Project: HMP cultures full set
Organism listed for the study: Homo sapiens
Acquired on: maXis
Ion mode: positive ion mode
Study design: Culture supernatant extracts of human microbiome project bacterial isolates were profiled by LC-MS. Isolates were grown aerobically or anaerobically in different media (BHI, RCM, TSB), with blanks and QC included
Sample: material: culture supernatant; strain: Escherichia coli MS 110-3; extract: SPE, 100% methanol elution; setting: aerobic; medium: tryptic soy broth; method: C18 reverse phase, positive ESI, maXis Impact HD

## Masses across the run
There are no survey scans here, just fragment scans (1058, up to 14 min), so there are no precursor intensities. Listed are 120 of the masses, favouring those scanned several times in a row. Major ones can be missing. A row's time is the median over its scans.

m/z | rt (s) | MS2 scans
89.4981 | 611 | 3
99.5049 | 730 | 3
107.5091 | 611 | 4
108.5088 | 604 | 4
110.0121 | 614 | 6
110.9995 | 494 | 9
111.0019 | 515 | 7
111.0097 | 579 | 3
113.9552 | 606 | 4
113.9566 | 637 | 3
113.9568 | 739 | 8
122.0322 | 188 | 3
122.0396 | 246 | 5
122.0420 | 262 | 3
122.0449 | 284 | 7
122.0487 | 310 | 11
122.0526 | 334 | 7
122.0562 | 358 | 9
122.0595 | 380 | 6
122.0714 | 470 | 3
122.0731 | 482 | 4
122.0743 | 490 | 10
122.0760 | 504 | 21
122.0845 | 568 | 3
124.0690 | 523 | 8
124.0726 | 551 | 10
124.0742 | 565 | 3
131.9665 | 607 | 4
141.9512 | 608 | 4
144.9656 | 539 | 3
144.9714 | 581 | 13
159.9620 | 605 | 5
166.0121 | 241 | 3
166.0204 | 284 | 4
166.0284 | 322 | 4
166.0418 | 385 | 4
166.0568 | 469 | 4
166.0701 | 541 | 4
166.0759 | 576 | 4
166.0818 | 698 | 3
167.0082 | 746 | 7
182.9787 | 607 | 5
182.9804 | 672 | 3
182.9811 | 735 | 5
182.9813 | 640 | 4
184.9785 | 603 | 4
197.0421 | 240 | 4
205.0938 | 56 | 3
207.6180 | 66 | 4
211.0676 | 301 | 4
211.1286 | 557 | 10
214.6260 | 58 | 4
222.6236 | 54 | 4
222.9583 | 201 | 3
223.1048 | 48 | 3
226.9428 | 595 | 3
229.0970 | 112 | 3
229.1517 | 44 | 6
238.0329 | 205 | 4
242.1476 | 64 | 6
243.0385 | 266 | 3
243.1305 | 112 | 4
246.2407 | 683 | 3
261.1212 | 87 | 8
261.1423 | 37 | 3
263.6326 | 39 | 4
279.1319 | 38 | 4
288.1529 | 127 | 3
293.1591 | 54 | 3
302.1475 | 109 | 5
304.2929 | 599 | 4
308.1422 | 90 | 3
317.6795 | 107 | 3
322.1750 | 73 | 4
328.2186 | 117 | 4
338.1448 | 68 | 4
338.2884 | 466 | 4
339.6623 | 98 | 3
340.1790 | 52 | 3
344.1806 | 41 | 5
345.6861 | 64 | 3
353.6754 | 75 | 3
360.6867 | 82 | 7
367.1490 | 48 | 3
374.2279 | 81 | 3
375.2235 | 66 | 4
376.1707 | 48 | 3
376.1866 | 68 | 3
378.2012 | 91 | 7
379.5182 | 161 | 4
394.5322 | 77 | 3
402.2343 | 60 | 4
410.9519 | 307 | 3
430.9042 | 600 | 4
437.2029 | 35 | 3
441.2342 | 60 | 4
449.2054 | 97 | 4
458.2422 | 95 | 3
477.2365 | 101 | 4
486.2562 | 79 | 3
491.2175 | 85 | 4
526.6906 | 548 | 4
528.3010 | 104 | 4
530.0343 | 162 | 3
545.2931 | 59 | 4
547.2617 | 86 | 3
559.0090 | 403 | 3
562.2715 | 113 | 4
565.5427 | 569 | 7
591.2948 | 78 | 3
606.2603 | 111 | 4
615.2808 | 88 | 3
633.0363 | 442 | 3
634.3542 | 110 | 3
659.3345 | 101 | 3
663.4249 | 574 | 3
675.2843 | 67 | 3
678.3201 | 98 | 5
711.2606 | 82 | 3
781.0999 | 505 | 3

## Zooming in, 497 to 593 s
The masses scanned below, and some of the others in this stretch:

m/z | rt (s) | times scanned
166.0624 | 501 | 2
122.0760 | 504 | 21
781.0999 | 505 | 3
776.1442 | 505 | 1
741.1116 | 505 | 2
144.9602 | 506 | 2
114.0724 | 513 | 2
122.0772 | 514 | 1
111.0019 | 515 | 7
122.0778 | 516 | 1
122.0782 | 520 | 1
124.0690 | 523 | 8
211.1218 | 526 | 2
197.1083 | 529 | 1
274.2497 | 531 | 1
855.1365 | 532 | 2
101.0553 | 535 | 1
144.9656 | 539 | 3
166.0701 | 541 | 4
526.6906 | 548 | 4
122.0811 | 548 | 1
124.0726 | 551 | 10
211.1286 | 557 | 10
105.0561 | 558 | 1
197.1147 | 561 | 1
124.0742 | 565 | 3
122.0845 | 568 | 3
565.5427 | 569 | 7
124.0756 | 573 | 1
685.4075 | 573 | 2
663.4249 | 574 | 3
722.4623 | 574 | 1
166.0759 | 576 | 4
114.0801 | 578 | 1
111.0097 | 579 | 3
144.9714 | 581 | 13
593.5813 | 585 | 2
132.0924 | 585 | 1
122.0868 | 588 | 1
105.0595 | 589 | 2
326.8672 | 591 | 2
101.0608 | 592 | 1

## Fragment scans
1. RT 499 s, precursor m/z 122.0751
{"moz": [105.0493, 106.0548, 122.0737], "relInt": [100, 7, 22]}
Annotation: Tentative composition C3H12N3S+. A better scan would help confirm this.

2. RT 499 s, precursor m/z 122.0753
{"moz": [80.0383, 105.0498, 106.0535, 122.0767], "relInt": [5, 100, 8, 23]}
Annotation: Ion formula C3H12N3S+; adduct and structure open. A better scan would help confirm this.

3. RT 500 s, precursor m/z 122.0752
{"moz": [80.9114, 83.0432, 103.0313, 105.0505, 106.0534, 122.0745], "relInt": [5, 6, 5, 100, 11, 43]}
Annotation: Tentative composition C3H12N3S+. A better scan would help confirm this.

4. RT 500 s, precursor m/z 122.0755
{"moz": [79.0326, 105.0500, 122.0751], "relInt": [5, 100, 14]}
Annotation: Tentative composition C3H12N3S+. A better scan would help confirm this.

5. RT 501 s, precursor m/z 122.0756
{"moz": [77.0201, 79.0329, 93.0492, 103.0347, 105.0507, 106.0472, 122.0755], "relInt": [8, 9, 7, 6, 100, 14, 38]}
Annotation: Tentative composition C3H12N3S+. A better scan would help confirm this.

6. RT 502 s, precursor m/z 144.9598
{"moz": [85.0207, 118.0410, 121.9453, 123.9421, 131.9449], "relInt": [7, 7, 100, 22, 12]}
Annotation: Reads as inorganic or metal-containing ion. Confidence 0.80.

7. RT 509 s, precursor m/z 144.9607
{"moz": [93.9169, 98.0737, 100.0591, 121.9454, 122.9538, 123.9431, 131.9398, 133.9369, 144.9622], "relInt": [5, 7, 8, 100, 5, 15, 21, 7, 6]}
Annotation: Reads as inorganic or metal-containing ion. Confidence 0.80.

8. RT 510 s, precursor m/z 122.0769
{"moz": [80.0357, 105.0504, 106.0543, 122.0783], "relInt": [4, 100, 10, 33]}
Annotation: Tentative composition C5H10F2N+. A better scan would help confirm this. Confidence 0.54.
Annotated peaks:
122.0783 C5H10F2N+ (precursor)
105.0504 C5H7F2+ (loss of NH3)

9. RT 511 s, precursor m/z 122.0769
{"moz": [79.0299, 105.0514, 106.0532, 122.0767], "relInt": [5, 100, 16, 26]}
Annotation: Tentative composition C5H10F2N+. A better scan would help confirm this. Confidence 0.61.
Annotated peaks:
122.0767 C5H10F2N+ (precursor)
105.0514 C5H7F2+ (loss of NH3)

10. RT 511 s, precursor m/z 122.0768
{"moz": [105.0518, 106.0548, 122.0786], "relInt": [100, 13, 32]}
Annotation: Tentative composition C5H10F2N+. A better scan would help confirm this. Confidence 0.59.
Annotated peaks:
122.0786 C5H10F2N+ (precursor)
105.0518 C5H7F2+ (loss of NH3)

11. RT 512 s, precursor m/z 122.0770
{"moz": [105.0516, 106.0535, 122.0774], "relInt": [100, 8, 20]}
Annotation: Tentative composition C5H10F2N+. A better scan would help confirm this. Confidence 0.52.
Annotated peaks:
122.0774 C5H10F2N+ (precursor)
105.0516 C5H7F2+ (loss of NH3)

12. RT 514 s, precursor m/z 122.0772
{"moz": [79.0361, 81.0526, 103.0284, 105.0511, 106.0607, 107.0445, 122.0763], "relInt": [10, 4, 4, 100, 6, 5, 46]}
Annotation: Tentative composition C5H10F2N+. A better scan would help confirm this. Confidence 0.60.
Annotated peaks:
122.0763 C5H10F2N+ (precursor)
105.0511 C5H7F2+ (loss of NH3)
79.0361 C3H5F2+ (loss of C2H5N)

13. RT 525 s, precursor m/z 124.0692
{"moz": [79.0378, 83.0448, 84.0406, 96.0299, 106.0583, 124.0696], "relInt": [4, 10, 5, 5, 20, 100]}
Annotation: Losses from the precursor: H2O to 106.0583. Small ions: 79.0378 C2H7O3+.

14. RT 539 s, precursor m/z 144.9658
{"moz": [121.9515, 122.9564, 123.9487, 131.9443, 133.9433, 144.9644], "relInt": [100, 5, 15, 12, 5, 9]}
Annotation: Reads as inorganic or metal-containing ion. Confidence 0.80.

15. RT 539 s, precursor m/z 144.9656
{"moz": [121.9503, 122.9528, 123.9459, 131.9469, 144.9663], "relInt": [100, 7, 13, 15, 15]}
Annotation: Reads as inorganic or metal-containing ion. Confidence 0.80.

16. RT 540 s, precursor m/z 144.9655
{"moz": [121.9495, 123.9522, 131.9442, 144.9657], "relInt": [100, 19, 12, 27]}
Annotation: Reads as inorganic or metal-containing ion. Confidence 0.80.

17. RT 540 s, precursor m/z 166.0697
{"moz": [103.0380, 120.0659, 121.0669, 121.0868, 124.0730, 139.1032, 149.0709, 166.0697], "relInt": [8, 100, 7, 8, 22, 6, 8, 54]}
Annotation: Tentative composition C5H12NO5+. A better scan would help confirm this. Confidence 0.62.
Annotated peaks:
166.0697 C5H12NO5+ (precursor)
120.0659 C4H10NO3+ (loss of CH2O2)
103.0380 C4H7O3+ (loss of CH5NO2)

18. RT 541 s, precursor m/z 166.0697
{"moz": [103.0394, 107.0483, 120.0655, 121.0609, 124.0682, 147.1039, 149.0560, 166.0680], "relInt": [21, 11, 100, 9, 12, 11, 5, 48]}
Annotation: Tentative composition C5H12NO5+. A better scan would help confirm this. Confidence 0.66.
Annotated peaks:
120.0655 C4H10NO3+ (loss of CH2O2)
103.0394 C4H7O3+ (loss of CH5NO2)

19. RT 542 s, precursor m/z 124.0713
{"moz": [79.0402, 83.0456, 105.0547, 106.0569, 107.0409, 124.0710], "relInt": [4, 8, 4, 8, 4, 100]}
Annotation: Tentative composition C2H10N3O3+.

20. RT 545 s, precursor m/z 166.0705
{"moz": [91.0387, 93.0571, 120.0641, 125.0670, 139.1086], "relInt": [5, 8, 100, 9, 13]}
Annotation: Ion C5H12NO5+, likely [M+H]+ of C5H11NO5; structure open. Confidence 0.71.
Annotated peaks:
120.0641 C4H10NO3+ (loss of CH2O2)
91.0387 C3H7O3+ (loss of C2H5NO2)

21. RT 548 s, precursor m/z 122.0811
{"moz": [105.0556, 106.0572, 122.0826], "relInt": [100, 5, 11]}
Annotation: Tentative composition C4H12NO3+. A better scan would help confirm this.

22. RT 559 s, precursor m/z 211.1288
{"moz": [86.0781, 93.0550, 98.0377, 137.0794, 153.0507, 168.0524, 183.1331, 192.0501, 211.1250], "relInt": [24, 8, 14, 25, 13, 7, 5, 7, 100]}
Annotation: Losses from the precursor: CO to 183.1331. Small ions: 93.0550 C3H9O3+.

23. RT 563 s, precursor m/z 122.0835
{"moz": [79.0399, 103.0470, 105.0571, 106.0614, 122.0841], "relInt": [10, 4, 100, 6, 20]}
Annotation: Tentative composition C3H13N3P+. Confidence 0.54.
Annotated peaks:
122.0841 C3H13N3P+ (precursor)
105.0571 C3H10N2P+ (loss of NH3)

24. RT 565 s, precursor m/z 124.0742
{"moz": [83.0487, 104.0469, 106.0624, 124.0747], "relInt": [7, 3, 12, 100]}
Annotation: Tentative composition C7H10NO+.

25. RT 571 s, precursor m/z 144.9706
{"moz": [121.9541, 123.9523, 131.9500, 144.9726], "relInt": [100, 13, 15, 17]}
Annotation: Reads as inorganic or metal-containing ion. Confidence 0.80.

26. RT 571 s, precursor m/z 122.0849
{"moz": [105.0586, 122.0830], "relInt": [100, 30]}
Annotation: Tentative composition C3H13N3P+. A better scan would help confirm this.

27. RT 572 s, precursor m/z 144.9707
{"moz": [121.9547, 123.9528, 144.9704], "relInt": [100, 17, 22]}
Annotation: Reads as inorganic or metal-containing ion. Confidence 0.80.

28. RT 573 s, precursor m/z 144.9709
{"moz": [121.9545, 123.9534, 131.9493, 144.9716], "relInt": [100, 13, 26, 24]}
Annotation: Reads as inorganic or metal-containing ion. Confidence 0.80.

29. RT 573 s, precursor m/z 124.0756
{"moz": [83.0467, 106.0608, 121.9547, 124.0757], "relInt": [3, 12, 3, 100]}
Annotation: Ion formula C7H10NO+; adduct and structure open.

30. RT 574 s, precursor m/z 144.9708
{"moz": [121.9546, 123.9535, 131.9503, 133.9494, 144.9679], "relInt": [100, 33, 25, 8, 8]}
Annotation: Reads as inorganic or metal-containing ion. Confidence 0.80.

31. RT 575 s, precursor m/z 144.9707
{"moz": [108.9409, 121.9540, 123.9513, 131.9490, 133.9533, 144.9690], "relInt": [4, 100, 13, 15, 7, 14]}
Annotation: Reads as inorganic or metal-containing ion. Confidence 0.80.

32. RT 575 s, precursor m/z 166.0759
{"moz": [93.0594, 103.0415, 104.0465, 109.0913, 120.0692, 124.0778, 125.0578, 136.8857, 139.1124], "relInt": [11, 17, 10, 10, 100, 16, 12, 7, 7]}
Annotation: Losses from the precursor: CH2O2 to 120.0692.

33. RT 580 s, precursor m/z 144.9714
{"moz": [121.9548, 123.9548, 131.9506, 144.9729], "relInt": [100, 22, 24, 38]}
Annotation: Reads as inorganic or metal-containing ion. Confidence 0.80.

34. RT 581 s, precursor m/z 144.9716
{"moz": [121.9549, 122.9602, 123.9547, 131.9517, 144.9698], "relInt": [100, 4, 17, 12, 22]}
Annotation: Reads as inorganic or metal-containing ion. Confidence 0.80.

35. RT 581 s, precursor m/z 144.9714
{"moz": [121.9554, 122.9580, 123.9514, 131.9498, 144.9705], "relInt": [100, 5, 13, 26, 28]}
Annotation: Reads as inorganic or metal-containing ion. Confidence 0.80.

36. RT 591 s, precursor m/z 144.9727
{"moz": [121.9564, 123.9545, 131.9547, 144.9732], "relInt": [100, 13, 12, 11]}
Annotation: Reads as inorganic or metal-containing ion. Confidence 0.80.

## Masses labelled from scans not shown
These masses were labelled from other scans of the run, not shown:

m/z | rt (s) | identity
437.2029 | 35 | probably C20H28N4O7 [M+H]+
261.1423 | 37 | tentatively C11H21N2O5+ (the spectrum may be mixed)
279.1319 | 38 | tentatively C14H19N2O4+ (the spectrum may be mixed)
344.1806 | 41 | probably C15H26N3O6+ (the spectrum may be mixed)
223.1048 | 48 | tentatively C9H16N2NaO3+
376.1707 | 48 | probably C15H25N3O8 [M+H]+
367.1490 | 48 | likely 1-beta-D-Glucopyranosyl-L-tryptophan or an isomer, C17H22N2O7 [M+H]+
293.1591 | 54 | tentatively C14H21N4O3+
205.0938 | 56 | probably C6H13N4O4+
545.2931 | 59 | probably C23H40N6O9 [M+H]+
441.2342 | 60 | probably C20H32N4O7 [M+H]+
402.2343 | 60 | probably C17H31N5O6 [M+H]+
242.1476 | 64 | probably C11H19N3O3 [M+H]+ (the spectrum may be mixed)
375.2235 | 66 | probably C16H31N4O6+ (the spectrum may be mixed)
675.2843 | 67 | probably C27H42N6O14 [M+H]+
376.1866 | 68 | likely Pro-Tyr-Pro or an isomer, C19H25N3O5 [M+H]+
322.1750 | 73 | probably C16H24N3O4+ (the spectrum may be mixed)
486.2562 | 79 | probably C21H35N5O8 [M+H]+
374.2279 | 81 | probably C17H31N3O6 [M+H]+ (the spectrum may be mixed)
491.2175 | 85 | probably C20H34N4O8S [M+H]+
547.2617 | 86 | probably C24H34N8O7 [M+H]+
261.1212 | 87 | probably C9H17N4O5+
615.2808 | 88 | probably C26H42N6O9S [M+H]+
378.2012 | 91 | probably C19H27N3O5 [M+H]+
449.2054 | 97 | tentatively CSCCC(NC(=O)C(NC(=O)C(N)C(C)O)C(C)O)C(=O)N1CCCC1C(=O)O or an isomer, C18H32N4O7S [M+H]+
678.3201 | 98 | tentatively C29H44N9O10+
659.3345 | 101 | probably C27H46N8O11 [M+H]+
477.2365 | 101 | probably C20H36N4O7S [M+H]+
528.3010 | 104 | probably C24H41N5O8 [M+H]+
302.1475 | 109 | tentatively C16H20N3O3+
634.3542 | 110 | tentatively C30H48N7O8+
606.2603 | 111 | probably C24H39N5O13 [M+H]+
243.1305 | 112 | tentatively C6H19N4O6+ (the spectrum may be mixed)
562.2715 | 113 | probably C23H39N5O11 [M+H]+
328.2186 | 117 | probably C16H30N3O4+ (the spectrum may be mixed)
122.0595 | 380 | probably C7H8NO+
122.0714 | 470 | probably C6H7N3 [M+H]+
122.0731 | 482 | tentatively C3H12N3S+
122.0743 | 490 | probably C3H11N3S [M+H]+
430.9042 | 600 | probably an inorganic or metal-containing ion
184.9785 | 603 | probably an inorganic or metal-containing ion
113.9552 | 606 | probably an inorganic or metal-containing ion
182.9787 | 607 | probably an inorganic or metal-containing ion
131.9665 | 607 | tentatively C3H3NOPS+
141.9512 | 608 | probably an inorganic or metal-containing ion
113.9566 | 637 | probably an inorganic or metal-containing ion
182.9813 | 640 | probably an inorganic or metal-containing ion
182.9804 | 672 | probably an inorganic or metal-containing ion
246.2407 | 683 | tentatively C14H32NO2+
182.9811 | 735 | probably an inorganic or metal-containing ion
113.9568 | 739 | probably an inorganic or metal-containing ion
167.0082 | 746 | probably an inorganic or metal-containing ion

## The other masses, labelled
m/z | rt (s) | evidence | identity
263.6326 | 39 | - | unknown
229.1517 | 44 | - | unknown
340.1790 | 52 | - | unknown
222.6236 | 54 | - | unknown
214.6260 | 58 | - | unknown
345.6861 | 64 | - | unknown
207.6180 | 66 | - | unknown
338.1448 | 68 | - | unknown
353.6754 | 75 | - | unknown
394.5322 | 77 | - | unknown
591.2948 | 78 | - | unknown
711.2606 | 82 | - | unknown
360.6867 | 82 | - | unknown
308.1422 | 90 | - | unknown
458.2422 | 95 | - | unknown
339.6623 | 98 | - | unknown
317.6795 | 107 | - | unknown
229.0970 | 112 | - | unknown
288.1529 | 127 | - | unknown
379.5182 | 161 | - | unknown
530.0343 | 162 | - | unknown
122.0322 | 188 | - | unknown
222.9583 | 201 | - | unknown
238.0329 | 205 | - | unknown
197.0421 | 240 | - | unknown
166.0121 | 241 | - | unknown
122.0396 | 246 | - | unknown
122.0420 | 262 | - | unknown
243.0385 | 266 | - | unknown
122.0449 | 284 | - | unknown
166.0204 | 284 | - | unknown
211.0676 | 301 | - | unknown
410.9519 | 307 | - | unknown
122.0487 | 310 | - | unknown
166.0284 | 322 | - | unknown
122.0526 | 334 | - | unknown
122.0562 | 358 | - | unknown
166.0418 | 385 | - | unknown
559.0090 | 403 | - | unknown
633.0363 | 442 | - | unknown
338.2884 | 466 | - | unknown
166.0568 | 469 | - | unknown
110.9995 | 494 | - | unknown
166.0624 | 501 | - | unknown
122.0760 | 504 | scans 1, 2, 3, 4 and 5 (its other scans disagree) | tentatively C3H12N3S+
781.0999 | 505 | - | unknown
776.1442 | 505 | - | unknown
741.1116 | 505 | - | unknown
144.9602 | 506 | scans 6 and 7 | probably an inorganic or metal-containing ion
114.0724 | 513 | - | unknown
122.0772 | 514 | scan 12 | tentatively C5H10F2N+
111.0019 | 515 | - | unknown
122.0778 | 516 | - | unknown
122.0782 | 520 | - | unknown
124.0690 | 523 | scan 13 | unknown
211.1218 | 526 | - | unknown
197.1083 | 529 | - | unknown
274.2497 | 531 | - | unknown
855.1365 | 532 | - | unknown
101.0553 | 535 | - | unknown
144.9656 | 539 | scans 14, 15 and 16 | probably an inorganic or metal-containing ion
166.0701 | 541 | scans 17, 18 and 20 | probably C5H11NO5 [M+H]+
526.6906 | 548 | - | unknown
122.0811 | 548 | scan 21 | tentatively C4H12NO3+
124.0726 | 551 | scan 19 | tentatively C2H10N3O3+
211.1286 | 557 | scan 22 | unknown
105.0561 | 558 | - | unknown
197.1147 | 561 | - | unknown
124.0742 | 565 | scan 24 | tentatively C7H10NO+
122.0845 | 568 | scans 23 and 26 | tentatively C3H13N3P+
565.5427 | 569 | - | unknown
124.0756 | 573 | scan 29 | probably C7H10NO+
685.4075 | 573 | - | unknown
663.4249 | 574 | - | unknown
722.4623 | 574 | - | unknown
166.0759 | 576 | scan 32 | unknown
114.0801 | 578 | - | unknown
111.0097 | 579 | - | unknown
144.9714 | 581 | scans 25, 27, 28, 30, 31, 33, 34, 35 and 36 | probably an inorganic or metal-containing ion
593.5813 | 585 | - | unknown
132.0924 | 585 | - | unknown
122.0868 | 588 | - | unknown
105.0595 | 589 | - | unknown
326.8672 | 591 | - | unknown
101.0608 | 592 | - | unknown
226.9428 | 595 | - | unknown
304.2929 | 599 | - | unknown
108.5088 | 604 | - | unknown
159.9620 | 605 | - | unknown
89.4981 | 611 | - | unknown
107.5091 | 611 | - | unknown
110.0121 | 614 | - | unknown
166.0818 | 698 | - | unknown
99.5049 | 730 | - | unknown